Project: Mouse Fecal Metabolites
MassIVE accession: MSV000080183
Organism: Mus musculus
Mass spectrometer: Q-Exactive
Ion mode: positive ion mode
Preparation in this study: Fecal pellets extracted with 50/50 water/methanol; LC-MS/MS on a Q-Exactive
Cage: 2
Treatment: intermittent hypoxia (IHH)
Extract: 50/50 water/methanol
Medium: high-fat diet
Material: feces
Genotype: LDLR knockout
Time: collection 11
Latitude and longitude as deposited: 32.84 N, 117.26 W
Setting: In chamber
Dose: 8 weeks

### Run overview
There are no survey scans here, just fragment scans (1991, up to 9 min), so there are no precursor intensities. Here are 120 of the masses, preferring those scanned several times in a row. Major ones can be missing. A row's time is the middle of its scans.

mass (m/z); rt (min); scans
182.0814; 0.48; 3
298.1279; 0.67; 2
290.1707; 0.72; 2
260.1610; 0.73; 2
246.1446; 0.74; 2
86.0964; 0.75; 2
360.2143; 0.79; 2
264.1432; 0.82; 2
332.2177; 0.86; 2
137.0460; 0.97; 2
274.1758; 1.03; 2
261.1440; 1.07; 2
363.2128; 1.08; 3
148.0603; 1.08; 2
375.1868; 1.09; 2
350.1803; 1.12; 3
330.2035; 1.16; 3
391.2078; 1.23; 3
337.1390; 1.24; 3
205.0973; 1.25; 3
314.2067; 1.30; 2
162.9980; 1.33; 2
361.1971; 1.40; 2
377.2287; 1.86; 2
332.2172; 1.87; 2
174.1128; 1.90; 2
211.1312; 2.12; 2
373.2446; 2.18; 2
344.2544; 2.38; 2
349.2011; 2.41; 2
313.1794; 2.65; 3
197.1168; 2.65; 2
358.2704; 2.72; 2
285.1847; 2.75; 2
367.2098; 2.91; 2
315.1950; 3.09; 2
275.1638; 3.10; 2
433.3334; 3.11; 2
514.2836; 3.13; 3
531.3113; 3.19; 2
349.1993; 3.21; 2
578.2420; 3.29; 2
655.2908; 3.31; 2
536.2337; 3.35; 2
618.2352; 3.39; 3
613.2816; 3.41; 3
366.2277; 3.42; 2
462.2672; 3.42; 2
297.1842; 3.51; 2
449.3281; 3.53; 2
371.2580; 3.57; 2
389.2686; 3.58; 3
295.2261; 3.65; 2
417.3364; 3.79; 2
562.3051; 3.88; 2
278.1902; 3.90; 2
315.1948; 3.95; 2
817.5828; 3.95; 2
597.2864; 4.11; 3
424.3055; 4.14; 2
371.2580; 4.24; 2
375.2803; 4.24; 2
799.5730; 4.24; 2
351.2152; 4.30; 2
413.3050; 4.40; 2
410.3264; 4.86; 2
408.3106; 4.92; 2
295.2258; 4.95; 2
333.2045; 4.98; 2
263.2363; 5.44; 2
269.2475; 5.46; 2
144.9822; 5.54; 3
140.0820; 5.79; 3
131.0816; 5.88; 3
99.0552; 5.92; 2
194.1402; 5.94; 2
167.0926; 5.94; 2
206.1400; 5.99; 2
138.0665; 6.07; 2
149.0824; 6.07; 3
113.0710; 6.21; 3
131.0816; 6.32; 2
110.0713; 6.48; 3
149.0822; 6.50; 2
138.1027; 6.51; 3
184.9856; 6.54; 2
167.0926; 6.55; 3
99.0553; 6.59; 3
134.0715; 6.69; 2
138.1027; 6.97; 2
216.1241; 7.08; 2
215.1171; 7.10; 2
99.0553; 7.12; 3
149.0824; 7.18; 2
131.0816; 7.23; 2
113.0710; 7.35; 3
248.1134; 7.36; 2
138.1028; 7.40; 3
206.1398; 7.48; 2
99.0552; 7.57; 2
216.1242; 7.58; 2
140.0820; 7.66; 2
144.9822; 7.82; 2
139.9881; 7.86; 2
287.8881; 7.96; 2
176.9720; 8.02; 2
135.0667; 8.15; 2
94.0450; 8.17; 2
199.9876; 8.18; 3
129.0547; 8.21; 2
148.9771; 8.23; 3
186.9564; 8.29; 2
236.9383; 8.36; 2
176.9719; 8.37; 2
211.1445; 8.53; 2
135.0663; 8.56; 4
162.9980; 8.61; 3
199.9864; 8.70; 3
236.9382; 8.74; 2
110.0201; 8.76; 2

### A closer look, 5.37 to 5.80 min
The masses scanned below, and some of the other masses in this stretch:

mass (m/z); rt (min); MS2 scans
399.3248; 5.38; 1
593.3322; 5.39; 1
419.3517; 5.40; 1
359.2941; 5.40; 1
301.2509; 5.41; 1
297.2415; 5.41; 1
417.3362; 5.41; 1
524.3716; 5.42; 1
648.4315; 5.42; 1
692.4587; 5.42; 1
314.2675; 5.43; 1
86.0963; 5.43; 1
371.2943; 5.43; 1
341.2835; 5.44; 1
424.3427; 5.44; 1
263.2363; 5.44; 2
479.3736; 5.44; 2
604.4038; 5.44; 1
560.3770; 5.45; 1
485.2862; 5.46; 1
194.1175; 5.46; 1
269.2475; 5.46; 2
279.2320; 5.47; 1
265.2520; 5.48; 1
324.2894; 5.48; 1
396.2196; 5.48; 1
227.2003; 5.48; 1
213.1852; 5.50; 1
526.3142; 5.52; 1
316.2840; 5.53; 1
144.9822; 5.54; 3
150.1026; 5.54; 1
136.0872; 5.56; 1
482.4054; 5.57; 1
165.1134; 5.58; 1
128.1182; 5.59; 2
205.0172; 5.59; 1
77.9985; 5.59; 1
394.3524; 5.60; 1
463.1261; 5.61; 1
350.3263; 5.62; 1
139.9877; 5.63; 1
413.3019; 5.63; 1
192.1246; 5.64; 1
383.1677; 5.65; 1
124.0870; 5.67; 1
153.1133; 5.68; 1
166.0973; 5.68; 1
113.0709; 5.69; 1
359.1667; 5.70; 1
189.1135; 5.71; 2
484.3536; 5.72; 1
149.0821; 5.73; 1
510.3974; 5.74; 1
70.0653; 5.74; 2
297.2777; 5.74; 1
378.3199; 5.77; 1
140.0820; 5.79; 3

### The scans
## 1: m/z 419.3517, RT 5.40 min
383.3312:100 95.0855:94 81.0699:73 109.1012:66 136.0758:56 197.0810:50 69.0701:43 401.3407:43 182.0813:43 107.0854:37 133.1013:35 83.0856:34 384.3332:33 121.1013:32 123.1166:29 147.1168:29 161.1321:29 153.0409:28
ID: Level 3: related to the [M+H]+ ion of a known compound, CC(C)CCCC(C)C1CCC2C3CC4OC45CC(O)CCC5(C)C3CCC12C, with +O (+15.9949 Da). 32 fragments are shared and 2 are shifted. Ion C27H47O3+, neutral C27H46O3. The scaffold is a hypothesis.
Peak formulas, by exact mass: 69.0701 = C5H9+; 81.0699 = C6H9+; 83.0856 = C6H11+; 95.0855 = C7H11+; 107.0854 = C8H11+; 109.1012 = C8H13+; 121.1013 = C9H13+; 123.1166 = C9H15+; 133.1013 = C10H13+; 147.1168 = C11H15+; 161.1321 = C12H17+; 383.3312 = C27H43O+ (2 H2O lost); 401.3407 = C27H45O2+ (H2O lost)

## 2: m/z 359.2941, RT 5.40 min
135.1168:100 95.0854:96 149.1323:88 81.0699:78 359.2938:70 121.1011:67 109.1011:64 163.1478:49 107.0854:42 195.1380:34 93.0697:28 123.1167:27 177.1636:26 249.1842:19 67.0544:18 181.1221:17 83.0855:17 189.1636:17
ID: C24H40O3, seen as [M+H-H2O]+. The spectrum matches Lithocholic acid, CC(CCC(=O)O)C1CCC2C3CCC4CC(O)CCC4(C)C3CCC12C (MSI level 2). Compound class: Lipids and lipid-like molecules / Steroids and steroid derivatives.
Peak formulas, by exact mass: 67.0544 = C5H7+; 81.0699 = C6H9+; 83.0855 = C6H11+; 93.0697 = C7H9+; 95.0854 = C7H11+; 107.0854 = C8H11+; 109.1011 = C8H13+; 121.1011 = C9H13+; 123.1167 = C9H15+; 135.1168 = C10H15+; 149.1323 = C11H17+; 163.1478 = C12H19+ (C12H20O2 lost); 177.1636 = C13H21+ (C11H18O2 lost); 181.1221 = C11H17O2+ (C13H22 lost); 189.1636 = C14H21+ (C10H18O2 lost); 195.1380 = C12H19O2+ (C12H20 lost); 249.1842 = C16H25O2+ (C8H14 lost); 359.2938 = C24H39O2+ precursor

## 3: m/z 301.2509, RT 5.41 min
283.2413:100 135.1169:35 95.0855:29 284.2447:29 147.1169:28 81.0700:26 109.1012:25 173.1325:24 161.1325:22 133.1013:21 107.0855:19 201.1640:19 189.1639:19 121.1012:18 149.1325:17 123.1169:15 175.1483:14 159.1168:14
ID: Composition C21H33O+; not identified further. (p = 1.00). Class: Steroids and steroid derivatives.
Peak formulas, by exact mass: 81.0700 = C6H9+; 95.0855 = C7H11+; 107.0855 = C8H11+ (C13H22O lost); 109.1012 = C8H13+ (C13H20O lost); 121.1012 = C9H13+ (C12H20O lost); 123.1169 = C9H15+ (C12H18O lost); 133.1013 = C10H13+ (C11H20O lost); 135.1169 = C10H15+ (C11H18O lost); 147.1169 = C11H15+ (C10H18O lost); 149.1325 = C11H17+ (C10H16O lost); 159.1168 = C12H15+ (C9H18O lost); 161.1325 = C12H17+ (C9H16O lost); 173.1325 = C13H17+ (C8H16O lost); 175.1483 = C13H19+ (C8H14O lost); 189.1639 = C14H21+ (C7H12O lost); 201.1640 = C15H21+ (C6H12O lost); 283.2413 = C21H31+ (H2O lost)

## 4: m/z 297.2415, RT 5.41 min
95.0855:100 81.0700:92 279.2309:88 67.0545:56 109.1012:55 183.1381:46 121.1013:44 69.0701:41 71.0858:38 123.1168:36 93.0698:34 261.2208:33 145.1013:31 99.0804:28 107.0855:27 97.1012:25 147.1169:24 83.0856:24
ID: Composition C18H33O3+; not identified further. (p = 1.00).
Peak formulas, by exact mass: 67.0545 = C5H7+; 69.0701 = C5H9+; 71.0858 = C5H11+; 81.0700 = C6H9+; 83.0856 = C6H11+; 93.0698 = C7H9+; 95.0855 = C7H11+; 97.1012 = C7H13+; 99.0804 = C6H11O+ (C12H22O2 lost); 107.0855 = C8H11+ (C10H22O3 lost); 109.1012 = C8H13+ (C10H20O3 lost); 121.1013 = C9H13+ (C9H20O3 lost); 123.1168 = C9H15+ (C9H18O3 lost); 145.1013 = C11H13+; 147.1169 = C11H15+; 183.1381 = C11H19O2+ (C7H14O lost); 261.2208 = C18H29O+ (2 H2O lost); 279.2309 = C18H31O2+ (H2O lost)

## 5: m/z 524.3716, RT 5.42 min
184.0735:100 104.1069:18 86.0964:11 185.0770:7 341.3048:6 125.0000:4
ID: Lipid: LPC 18:0 (C26H54NO7P, [M+H]+).
Peak formulas, by exact mass: 86.0964 = C5H12N+; 104.1069 = C5H14NO+; 125.0000 = C2H6O4P+; 184.0735 = C5H15NO4P+; 341.3048 = C21H41O3+ (C5H14NO4P lost)

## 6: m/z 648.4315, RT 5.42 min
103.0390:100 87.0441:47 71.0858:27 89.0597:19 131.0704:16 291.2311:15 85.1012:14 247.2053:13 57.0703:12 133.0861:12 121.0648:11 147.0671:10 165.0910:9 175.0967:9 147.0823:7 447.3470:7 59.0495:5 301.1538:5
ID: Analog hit: Nonoxynol-9 | CCCCCCCCCc1ccc(OCCOCCOCCOCCOCCOCCOCCOCCOCCO)cc1 | [M+NH4]+ | delta +13.9793 | +O -H2. 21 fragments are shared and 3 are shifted. Likely C33H58O11, observed as [M+NH4]+. Treat the relationship as a lead only.
Peak formulas, by exact mass: 57.0703 = C4H9+; 71.0858 = C5H11+; 85.1012 = C6H13+; 87.0441 = C4H7O2+; 89.0597 = C4H9O2+; 103.0390 = C4H7O3+; 121.0648 = C8H9O+; 131.0704 = C6H11O3+; 133.0861 = C6H13O3+; 147.0671 = C9H9NO+•; 165.0910 = C10H13O2+; 175.0967 = C8H15O4+; 247.2053 = C17H27O+; 291.2311 = C19H31O2+

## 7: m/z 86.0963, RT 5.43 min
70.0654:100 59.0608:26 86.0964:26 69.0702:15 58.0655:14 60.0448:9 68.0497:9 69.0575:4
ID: Composition C5H12N+; not identified further. May be an in-source fragment. (p = 1.00).
Peak formulas, by exact mass: 58.0655 = C3H8N+ (C2H4 lost); 69.0702 = C5H9+ (NH3 lost); 70.0654 = C4H8N+ (CH4 lost); 86.0964 = C5H12N+ precursor

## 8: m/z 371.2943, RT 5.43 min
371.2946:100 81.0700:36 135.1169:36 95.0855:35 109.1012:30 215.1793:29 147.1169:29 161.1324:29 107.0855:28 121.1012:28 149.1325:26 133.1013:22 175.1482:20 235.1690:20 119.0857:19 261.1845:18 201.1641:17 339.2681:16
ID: Composition C25H39O2+; not identified further. (p = 1.00). Class: Steroids and steroid derivatives.
Peak formulas, by exact mass: 81.0700 = C6H9+; 95.0855 = C7H11+; 107.0855 = C8H11+; 109.1012 = C8H13+; 119.0857 = C9H11+; 121.1012 = C9H13+; 133.1013 = C10H13+; 135.1169 = C10H15+; 147.1169 = C11H15+; 149.1325 = C11H17+; 161.1324 = C12H17+; 175.1482 = C13H19+ (C12H20O2 lost); 201.1641 = C15H21+ (C10H18O2 lost); 215.1793 = C16H23+ (C9H16O2 lost); 235.1690 = C15H23O2+ (C10H16 lost); 261.1845 = C17H25O2+ (C8H14 lost); 339.2681 = C24H35O+ (CH4O lost); 371.2946 = C25H39O2+ precursor

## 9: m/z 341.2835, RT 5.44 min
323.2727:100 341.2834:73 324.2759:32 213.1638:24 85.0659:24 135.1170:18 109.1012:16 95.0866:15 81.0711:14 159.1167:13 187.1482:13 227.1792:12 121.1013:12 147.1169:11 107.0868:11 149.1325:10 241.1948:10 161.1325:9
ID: Appears at about the same time as scan 2, and together they fit one molecule, C24H40O3, as [M+H-H2O]+ there and [M+H-2H2O]+ here. The ion is then C24H37O+.
Chance of each structure: CC(CCC=O)C1CCC2C3CCC4CC(O)CCC4(C)C3=CCC12C as [M+H-H2O]+ 4%; CC(=O)CCCC1CCC2C3CC=C4CC(O)CCC4(C)C3CCC12C as [M+H-H2O]+ 3%; Lithocholic acid, CC(CCC(=O)O)C1CCC2C3CCC4CC(O)CCC4(C)C3CCC12C as [M+H-2H2O]+ 3%; other 90%
Peak formulas, by exact mass: 109.1012 = C8H13+; 121.1013 = C9H13+; 135.1170 = C10H15+; 147.1169 = C11H15+ (C13H22O lost); 149.1325 = C11H17+ (C13H20O lost); 159.1167 = C12H15+ (C12H22O lost); 161.1325 = C12H17+ (C12H20O lost); 187.1482 = C14H19+ (C10H18O lost); 213.1638 = C16H21+ (C8H16O lost); 227.1792 = C17H23+ (C7H14O lost); 241.1948 = C18H25+ (C6H12O lost); 323.2727 = C24H35+ (H2O lost); 341.2834 = C24H37O+ precursor

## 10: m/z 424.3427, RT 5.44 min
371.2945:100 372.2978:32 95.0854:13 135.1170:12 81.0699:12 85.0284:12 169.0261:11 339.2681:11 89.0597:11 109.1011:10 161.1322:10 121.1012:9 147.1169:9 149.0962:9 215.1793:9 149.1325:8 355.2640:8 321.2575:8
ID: [M+NH4]+ of C25H42O4; probably Methyl Deoxycholate, COC(=O)CCC(C)C1CCC2C3CCC4CC(O)CCC4(C)C3CC(O)C12C or a near isomer. (p = 0.85). Class: Steroids and steroid derivatives.
Chance of each structure for C25H42O4 [M+NH4]+: Methyl Deoxycholate, COC(=O)CCC(C)C1CCC2C3CCC4CC(O)CCC4(C)C3CC(O)C12C 37%; COC(=O)CCC(C)C1CCC2C3C(O)CC4CC(O)CCC4(C)C3CCC12C 8%; COC(=O)CCC(C)C1CCC2C3CC(O)C4CC(O)CCC4(C)C3CCC12C 4%; COC(=O)CCC(C)C1CCC2C3CCC4CC(O)CCC4(C)C3C(O)CC12C 3%; other 48%
Peak formulas, by exact mass: 81.0699 = C6H9+; 85.0284 = C4H5O2+; 95.0854 = C7H11+; 109.1011 = C8H13+; 121.1012 = C9H13+; 135.1170 = C10H15+; 147.1169 = C11H15+; 149.0962 = C10H13O+; 149.1325 = C11H17+; 161.1322 = C12H17+; 215.1793 = C16H23+; 321.2575 = C24H33+; 339.2681 = C24H35O+; 371.2945 = C25H39O2+ (2 H2O + NH3 lost)

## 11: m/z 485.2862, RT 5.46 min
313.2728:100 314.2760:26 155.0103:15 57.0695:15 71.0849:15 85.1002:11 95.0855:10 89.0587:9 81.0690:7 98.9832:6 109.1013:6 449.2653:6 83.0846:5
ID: C22H45O9P, [M+H]+: LPG 16:0 or an isomer (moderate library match). (lysophosphatidylglycerol).
Peak formulas, by exact mass: 109.1013 = C8H13+; 155.0103 = C3H8O5P+; 313.2728 = C19H37O3+ (C3H9O6P lost); 449.2653 = C22H42O7P+ (2 H2O lost)

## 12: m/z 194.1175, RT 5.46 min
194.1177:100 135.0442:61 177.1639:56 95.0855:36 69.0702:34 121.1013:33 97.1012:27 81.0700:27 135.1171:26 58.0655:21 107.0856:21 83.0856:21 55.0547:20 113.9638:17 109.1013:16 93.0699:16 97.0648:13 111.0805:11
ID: Composition C11H16NO2+; not identified further. (p = 0.97).
Peak formulas, by exact mass: 55.0547 = C4H7+ (C7H9NO2 lost); 58.0655 = C3H8N+ (C8H8O2 lost); 69.0702 = C5H9+ (C6H7NO2 lost); 81.0700 = C6H9+ (C5H7NO2 lost); 83.0856 = C6H11+ (C5H5NO2 lost); 93.0699 = C7H9+ (C4H7NO2 lost); 95.0855 = C7H11+ (C4H5NO2 lost); 97.0648 = C6H9O+ (C5H7NO lost); 97.1012 = C7H13+ (C4H3NO2 lost); 107.0856 = C8H11+ (C3H5NO2 lost); 109.1013 = C8H13+ (C3H3NO2 lost); 111.0805 = C7H11O+ (C4H5NO lost); 121.1013 = C9H13+ (C2H3NO2 lost); 135.0442 = C8H7O2+ (C3H9N lost); 135.1171 = C10H15+ (CHNO2 lost); 194.1177 = C11H16NO2+ precursor

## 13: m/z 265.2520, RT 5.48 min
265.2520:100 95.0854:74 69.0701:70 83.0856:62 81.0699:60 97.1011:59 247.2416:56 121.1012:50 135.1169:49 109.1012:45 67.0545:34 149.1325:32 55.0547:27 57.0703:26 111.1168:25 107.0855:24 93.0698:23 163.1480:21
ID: Composition C18H33O+; not identified further. (p = 1.00). Class: Fatty Acyls.
Peak formulas, by exact mass: 55.0547 = C4H7+; 57.0703 = C4H9+; 67.0545 = C5H7+ (C13H26O lost); 69.0701 = C5H9+ (C13H24O lost); 81.0699 = C6H9+ (C12H24O lost); 83.0856 = C6H11+ (C12H22O lost); 93.0698 = C7H9+ (C11H24O lost); 95.0854 = C7H11+ (C11H22O lost); 97.1011 = C7H13+ (C11H20O lost); 107.0855 = C8H11+ (C10H22O lost); 109.1012 = C8H13+ (C10H20O lost); 111.1168 = C8H15+ (C10H18O lost); 121.1012 = C9H13+ (C9H20O lost); 135.1169 = C10H15+ (C8H18O lost); 149.1325 = C11H17+ (C7H16O lost); 163.1480 = C12H19+ (C6H14O lost); 247.2416 = C18H31+ (H2O lost); 265.2520 = C18H33O+ precursor

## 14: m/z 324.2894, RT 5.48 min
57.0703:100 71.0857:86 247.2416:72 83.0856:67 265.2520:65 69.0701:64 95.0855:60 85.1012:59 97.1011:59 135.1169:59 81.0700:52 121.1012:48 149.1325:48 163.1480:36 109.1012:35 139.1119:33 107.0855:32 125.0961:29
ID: Level 3: related to FA 18:1 amide, with +C2H2O (+42.0106 Da). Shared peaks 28, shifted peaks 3. Ion C20H38NO2+, neutral C20H37NO2. Probably an acetyl group added; the site is not known. The scaffold is a hypothesis.
Peak formulas, by exact mass: 57.0703 = C4H9+; 69.0701 = C5H9+; 71.0857 = C5H11+; 81.0700 = C6H9+; 83.0856 = C6H11+; 85.1012 = C6H13+; 95.0855 = C7H11+; 97.1011 = C7H13+; 107.0855 = C8H11+; 109.1012 = C8H13+; 121.1012 = C9H13+; 125.0961 = C8H13O+ (C12H25NO lost); 135.1169 = C10H15+ (C10H23NO2 lost); 139.1119 = C9H15O+ (C11H23NO lost); 149.1325 = C11H17+ (C9H21NO2 lost); 163.1480 = C12H19+ (C8H19NO2 lost); 247.2416 = C18H31+ (C2H7NO2 lost); 265.2520 = C18H33O+ (C2H5NO lost)

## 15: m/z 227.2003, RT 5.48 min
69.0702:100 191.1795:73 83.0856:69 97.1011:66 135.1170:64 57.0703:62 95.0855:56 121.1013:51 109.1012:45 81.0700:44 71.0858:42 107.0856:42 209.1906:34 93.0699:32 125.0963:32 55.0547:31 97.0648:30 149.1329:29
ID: Composition C14H27O2+; not identified further. (p = 1.00).
Peak formulas, by exact mass: 55.0547 = C4H7+ (C10H20O2 lost); 57.0703 = C4H9+ (C10H18O2 lost); 69.0702 = C5H9+ (C9H18O2 lost); 71.0858 = C5H11+ (C9H16O2 lost); 81.0700 = C6H9+ (C8H18O2 lost); 83.0856 = C6H11+ (C8H16O2 lost); 93.0699 = C7H9+; 95.0855 = C7H11+ (C7H16O2 lost); 97.0648 = C6H9O+ (C8H18O lost); 97.1011 = C7H13+ (C7H14O2 lost); 107.0856 = C8H11+; 109.1012 = C8H13+ (C6H14O2 lost); 121.1013 = C9H13+; 125.0963 = C8H13O+ (C6H14O lost); 149.1329 = C11H17+; 191.1795 = C14H23+ (2 H2O lost); 209.1906 = C14H25O+ (H2O lost)

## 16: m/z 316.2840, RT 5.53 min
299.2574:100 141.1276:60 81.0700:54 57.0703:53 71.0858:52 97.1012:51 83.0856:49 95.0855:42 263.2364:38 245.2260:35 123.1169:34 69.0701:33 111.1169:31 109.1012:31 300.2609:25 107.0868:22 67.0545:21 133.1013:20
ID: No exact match. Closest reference: Neodihydroprotolichesterinic acid, CC1C(=O)OC(CCCCCCCCCC(C)(C)C)C1C(=O)O ([M+NH4]+ 344.2795), shifted by -27.9949 (-CO). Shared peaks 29, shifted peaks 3. That gives C18H34O3 ([M+NH4]+). The link is tentative.
Peak formulas, by exact mass: 57.0703 = C4H9+; 67.0545 = C5H7+; 69.0701 = C5H9+; 71.0858 = C5H11+; 81.0700 = C6H9+; 83.0856 = C6H11+; 95.0855 = C7H11+; 97.1012 = C7H13+; 109.1012 = C8H13+; 111.1169 = C8H15+; 123.1169 = C9H15+; 133.1013 = C10H13+; 245.2260 = C18H29+; 263.2364 = C18H31O+ (2 H2O + NH3 lost); 299.2574 = C18H35O3+ (NH3 lost)

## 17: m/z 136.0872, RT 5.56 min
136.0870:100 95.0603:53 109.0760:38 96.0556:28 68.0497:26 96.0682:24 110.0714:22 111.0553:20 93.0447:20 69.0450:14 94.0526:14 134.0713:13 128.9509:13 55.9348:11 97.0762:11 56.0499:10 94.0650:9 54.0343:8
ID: Composition C7H10N3+; not identified further. (p = 0.94).
Peak formulas, by exact mass: 54.0343 = C3H4N+ (C4H6N2 lost); 56.0499 = C3H6N+ (C4H4N2 lost); 68.0497 = C4H6N+ (C3H4N2 lost); 69.0450 = C3H5N2+ (C4H5N lost); 93.0447 = C5H5N2+ (C2H5N lost); 94.0526 = C5H6N2+•; 94.0650 = C6H8N+ (CH2N2 lost); 95.0603 = C5H7N2+ (C2H3N lost); 96.0556 = C4H6N3+ (C3H4 lost); 97.0762 = C5H9N2+ (C2HN lost); 109.0760 = C6H9N2+ (HCN lost); 110.0714 = C5H8N3+ (C2H2 lost); 136.0870 = C7H10N3+ precursor

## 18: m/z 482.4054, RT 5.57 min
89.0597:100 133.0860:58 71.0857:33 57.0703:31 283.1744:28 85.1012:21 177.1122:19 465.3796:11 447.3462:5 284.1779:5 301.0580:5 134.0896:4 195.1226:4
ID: Likely formula C25H52O7 ([M+NH4]+, ion C25H56NO7+). (p = 0.99). Class: Organooxygen compounds.
Peak formulas, by exact mass: 57.0703 = C4H9+; 71.0857 = C5H11+; 85.1012 = C6H13+; 195.1226 = C8H19O5+; 283.1744 = C12H27O7+ (C13H29N lost); 465.3796 = C25H53O7+ (NH3 lost)

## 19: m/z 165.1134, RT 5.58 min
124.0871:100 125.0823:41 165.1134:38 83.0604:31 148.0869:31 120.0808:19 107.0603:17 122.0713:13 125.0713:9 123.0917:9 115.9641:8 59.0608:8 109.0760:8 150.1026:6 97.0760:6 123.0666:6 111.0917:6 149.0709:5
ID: Composition C8H13N4+; not identified further. (p = 1.00).
Peak formulas, by exact mass: 59.0608 = C2H7N2+ (C6H6N2 lost); 83.0604 = C4H7N2+ (C4H6N2 lost); 97.0760 = C5H9N2+ (C3H4N2 lost); 107.0603 = C6H7N2+ (C2H6N2 lost); 109.0760 = C6H9N2+ (C2H4N2 lost); 111.0917 = C6H11N2+ (C2H2N2 lost); 122.0713 = C6H8N3+ (C2H5N lost); 123.0666 = C5H7N4+ (C3H6 lost); 123.0917 = C7H11N2+ (CH2N2 lost); 124.0871 = C6H10N3+ (C2H3N lost); 125.0823 = C5H9N4+ (C3H4 lost); 148.0869 = C8H10N3+ (NH3 lost); 165.1134 = C8H13N4+ precursor

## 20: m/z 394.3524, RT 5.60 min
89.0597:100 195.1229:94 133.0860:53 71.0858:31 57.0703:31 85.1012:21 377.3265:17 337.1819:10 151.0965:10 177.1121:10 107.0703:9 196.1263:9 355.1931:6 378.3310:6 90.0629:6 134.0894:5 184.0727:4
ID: Likely formula C21H44O5 ([M+NH4]+, ion C21H48NO5+). (p = 0.99). Class: Organooxygen compounds.
Peak formulas, by exact mass: 57.0703 = C4H9+; 71.0858 = C5H11+; 85.1012 = C6H13+; 107.0703 = C4H11O3+; 151.0965 = C6H15O4+; 195.1229 = C8H19O5+ (C13H29N lost); 377.3265 = C21H45O5+ (NH3 lost)

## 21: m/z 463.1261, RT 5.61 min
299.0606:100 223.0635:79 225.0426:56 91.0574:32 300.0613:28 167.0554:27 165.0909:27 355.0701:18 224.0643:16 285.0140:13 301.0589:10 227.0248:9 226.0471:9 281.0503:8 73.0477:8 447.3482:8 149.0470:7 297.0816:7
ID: Reads as siloxane background ion. (p = 0.99)

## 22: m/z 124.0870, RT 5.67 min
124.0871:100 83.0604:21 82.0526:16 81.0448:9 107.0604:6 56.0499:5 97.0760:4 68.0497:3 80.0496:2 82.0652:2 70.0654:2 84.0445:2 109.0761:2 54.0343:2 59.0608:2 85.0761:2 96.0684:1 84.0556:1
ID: Composition C6H10N3+; not identified further. (p = 1.00).
Peak formulas, by exact mass: 54.0343 = C3H4N+ (C3H6N2 lost); 56.0499 = C3H6N+ (C3H4N2 lost); 59.0608 = C2H7N2+ (C4H3N lost); 68.0497 = C4H6N+ (C2H4N2 lost); 70.0654 = C4H8N+ (C2H2N2 lost); 80.0496 = C5H6N+ (CH4N2 lost); 81.0448 = C4H5N2+ (C2H5N lost); 82.0652 = C5H8N+ (CH2N2 lost); 83.0604 = C4H7N2+ (C2H3N lost); 84.0556 = C3H6N3+ (C3H4 lost); 85.0761 = C4H9N2+ (C2HN lost); 97.0760 = C5H9N2+ (HCN lost); 107.0604 = C6H7N2+ (NH3 lost); 124.0871 = C6H10N3+ precursor

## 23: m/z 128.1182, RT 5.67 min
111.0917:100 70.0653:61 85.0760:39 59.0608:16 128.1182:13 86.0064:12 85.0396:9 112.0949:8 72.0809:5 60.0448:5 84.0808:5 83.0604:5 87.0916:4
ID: Composition C6H14N3+; not identified further. (p = 1.00).
Chance of each structure for C6H13N3 [M+H]+: 2-(2-methyl-4,5-dihydroimidazol-1-yl)ethanamine, CC1=NCCN1CCN 10%; other 90%
Peak formulas, by exact mass: 59.0608 = C2H7N2+ (C4H7N lost); 70.0653 = C4H8N+ (C2H6N2 lost); 72.0809 = C4H10N+ (C2H4N2 lost); 83.0604 = C4H7N2+ (C2H7N lost); 84.0808 = C5H10N+ (CH4N2 lost); 85.0760 = C4H9N2+ (C2H5N lost); 87.0916 = C4H11N2+ (C2H3N lost); 111.0917 = C6H11N2+ (NH3 lost); 128.1182 = C6H14N3+ precursor

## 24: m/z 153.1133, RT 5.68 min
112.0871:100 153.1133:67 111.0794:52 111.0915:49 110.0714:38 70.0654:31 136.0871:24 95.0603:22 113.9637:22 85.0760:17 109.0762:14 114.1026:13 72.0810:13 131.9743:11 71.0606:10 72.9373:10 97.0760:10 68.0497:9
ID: Composition C7H13N4+; not identified further. (p = 1.00).
Peak formulas, by exact mass: 68.0497 = C4H6N+ (C3H7N3 lost); 70.0654 = C4H8N+ (C3H5N3 lost); 71.0606 = C3H7N2+ (C4H6N2 lost); 72.0810 = C4H10N+ (C3H3N3 lost); 85.0760 = C4H9N2+ (C3H4N2 lost); 95.0603 = C5H7N2+ (C2H6N2 lost); 97.0760 = C5H9N2+ (C2H4N2 lost); 109.0762 = C6H9N2+ (CH4N2 lost); 110.0714 = C5H8N3+ (C2H5N lost); 111.0915 = C6H11N2+ (CH2N2 lost); 112.0871 = C5H10N3+ (C2H3N lost); 114.1026 = C5H12N3+ (C2HN lost); 136.0871 = C7H10N3+ (NH3 lost); 153.1133 = C7H13N4+ precursor

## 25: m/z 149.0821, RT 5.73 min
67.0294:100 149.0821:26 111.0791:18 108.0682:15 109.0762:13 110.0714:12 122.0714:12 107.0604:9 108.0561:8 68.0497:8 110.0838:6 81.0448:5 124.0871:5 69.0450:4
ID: Composition C7H9N4+; not identified further. (p = 1.00).
Peak formulas, by exact mass: 67.0294 = C3H3N2+ (C4H6N2 lost); 68.0497 = C4H6N+ (C3H3N3 lost); 69.0450 = C3H5N2+ (C4H4N2 lost); 81.0448 = C4H5N2+ (C3H4N2 lost); 107.0604 = C6H7N2+ (CH2N2 lost); 108.0561 = C5H6N3+ (C2H3N lost); 108.0682 = C6H8N2+•; 109.0762 = C6H9N2+ (CN2 lost); 110.0714 = C5H8N3+ (C2HN lost); 122.0714 = C6H8N3+ (HCN lost); 149.0821 = C7H9N4+ precursor

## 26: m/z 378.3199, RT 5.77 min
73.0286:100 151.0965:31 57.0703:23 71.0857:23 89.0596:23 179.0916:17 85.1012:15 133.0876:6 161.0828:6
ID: Likely formula C20H40O5 ([M+NH4]+, ion C20H44NO5+). (p = 0.97).
Chance of each structure for C20H40O5 [M+NH4]+: CCCCCCCCCCCCCOCCOCCOCCOC=O (in silico) 17%; other 83%
Peak formulas, by exact mass: 57.0703 = C4H9+; 71.0857 = C5H11+; 73.0286 = C3H5O2+; 85.1012 = C6H13+; 151.0965 = C6H15O4+; 179.0916 = C7H15O5+ (C13H29N lost)

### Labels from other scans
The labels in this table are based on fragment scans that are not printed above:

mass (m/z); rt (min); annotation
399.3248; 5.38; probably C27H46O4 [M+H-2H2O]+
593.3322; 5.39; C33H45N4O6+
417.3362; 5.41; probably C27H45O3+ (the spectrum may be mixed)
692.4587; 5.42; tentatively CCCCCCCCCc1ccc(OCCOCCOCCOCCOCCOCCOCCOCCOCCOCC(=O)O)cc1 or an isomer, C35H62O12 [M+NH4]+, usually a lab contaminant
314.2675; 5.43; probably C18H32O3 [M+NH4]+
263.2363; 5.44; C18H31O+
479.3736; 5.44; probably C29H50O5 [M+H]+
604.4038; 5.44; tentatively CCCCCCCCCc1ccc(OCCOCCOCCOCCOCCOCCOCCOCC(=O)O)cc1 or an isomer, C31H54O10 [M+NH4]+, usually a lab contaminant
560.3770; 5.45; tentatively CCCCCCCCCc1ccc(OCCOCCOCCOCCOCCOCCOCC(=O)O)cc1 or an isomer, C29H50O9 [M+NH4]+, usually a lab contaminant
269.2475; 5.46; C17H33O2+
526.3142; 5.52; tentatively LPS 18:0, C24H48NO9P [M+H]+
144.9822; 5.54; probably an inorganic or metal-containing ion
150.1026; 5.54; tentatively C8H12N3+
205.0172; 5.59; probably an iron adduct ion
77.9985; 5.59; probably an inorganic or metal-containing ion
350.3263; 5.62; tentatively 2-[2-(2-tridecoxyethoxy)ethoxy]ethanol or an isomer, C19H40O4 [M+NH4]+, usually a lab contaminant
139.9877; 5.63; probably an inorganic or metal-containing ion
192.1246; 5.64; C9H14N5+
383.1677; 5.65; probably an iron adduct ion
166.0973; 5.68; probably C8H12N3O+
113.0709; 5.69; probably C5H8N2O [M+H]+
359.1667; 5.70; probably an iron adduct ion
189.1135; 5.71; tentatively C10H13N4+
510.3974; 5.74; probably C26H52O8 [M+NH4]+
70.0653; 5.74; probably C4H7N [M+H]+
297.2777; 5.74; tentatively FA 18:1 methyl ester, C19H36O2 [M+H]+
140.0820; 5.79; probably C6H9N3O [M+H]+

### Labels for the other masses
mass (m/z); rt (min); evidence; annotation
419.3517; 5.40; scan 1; probably C27H46O3 [M+H]+
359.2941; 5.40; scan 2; putatively Lithocholic acid, C24H40O3 [M+H-H2O]+
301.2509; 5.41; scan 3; C21H33O+
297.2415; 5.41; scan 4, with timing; probably [M+H]+ of the molecule that gives 314.2675 (C18H32O3)
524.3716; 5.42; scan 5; LPC 18:0, C26H54NO7P [M+H]+
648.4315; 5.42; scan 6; probably C33H58O11 [M+NH4]+
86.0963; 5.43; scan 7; C5H12N+
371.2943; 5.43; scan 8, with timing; probably [M+H-2H2O]+ of the molecule that gives 424.3427 (likely Methyl Deoxycholate or an isomer)
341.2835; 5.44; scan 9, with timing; probably [M+H-2H2O]+ of the molecule that gives 359.2941 (putatively Lithocholic acid)
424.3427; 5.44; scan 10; likely Methyl Deoxycholate or an isomer, C25H42O4 [M+NH4]+
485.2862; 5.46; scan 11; tentatively LPG 16:0 or an isomer, C22H45O9P [M+H]+
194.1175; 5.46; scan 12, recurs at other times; C11H16NO2+ (perhaps background, or a peak's tail)
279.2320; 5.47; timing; probably [M+H-H2O]+ of the molecule that gives 314.2675 (C18H32O3)
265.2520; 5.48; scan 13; C18H33O+
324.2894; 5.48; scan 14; C20H38NO2+
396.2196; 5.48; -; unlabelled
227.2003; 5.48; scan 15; C14H27O2+
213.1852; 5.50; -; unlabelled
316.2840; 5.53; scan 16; probably C18H34O3 [M+NH4]+
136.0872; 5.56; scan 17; C7H10N3+
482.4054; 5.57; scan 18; probably C25H52O7 [M+NH4]+
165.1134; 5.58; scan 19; C8H13N4+
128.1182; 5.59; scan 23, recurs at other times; C6H14N3+ (perhaps background, or a peak's tail)
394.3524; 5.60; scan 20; probably C21H44O5 [M+NH4]+
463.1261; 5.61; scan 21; probably a siloxane background ion
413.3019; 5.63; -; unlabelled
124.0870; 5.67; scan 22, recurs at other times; C6H10N3+ (perhaps background, or a peak's tail)
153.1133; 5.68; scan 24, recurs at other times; C7H13N4+ (perhaps background, or a peak's tail)
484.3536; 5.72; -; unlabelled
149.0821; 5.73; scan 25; C7H9N4+
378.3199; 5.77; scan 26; probably C20H40O5 [M+NH4]+

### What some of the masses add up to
- At 5.40 min, 2 masses probably come from one molecule, putatively Lithocholic acid (C24H40O3): 359.2941 [M+H-H2O]+ and 341.2835 [M+H-2H2O]+.
- At 5.43 min, 3 masses probably come from one molecule, C18H32O3: 314.2675 [M+NH4]+, 297.2415 [M+H]+ and 279.2320 [M+H-H2O]+.
- At 5.44 min, 2 masses probably come from one molecule, likely Methyl Deoxycholate or an isomer (C25H42O4): 424.3427 [M+NH4]+ and 371.2943 [M+H-2H2O]+.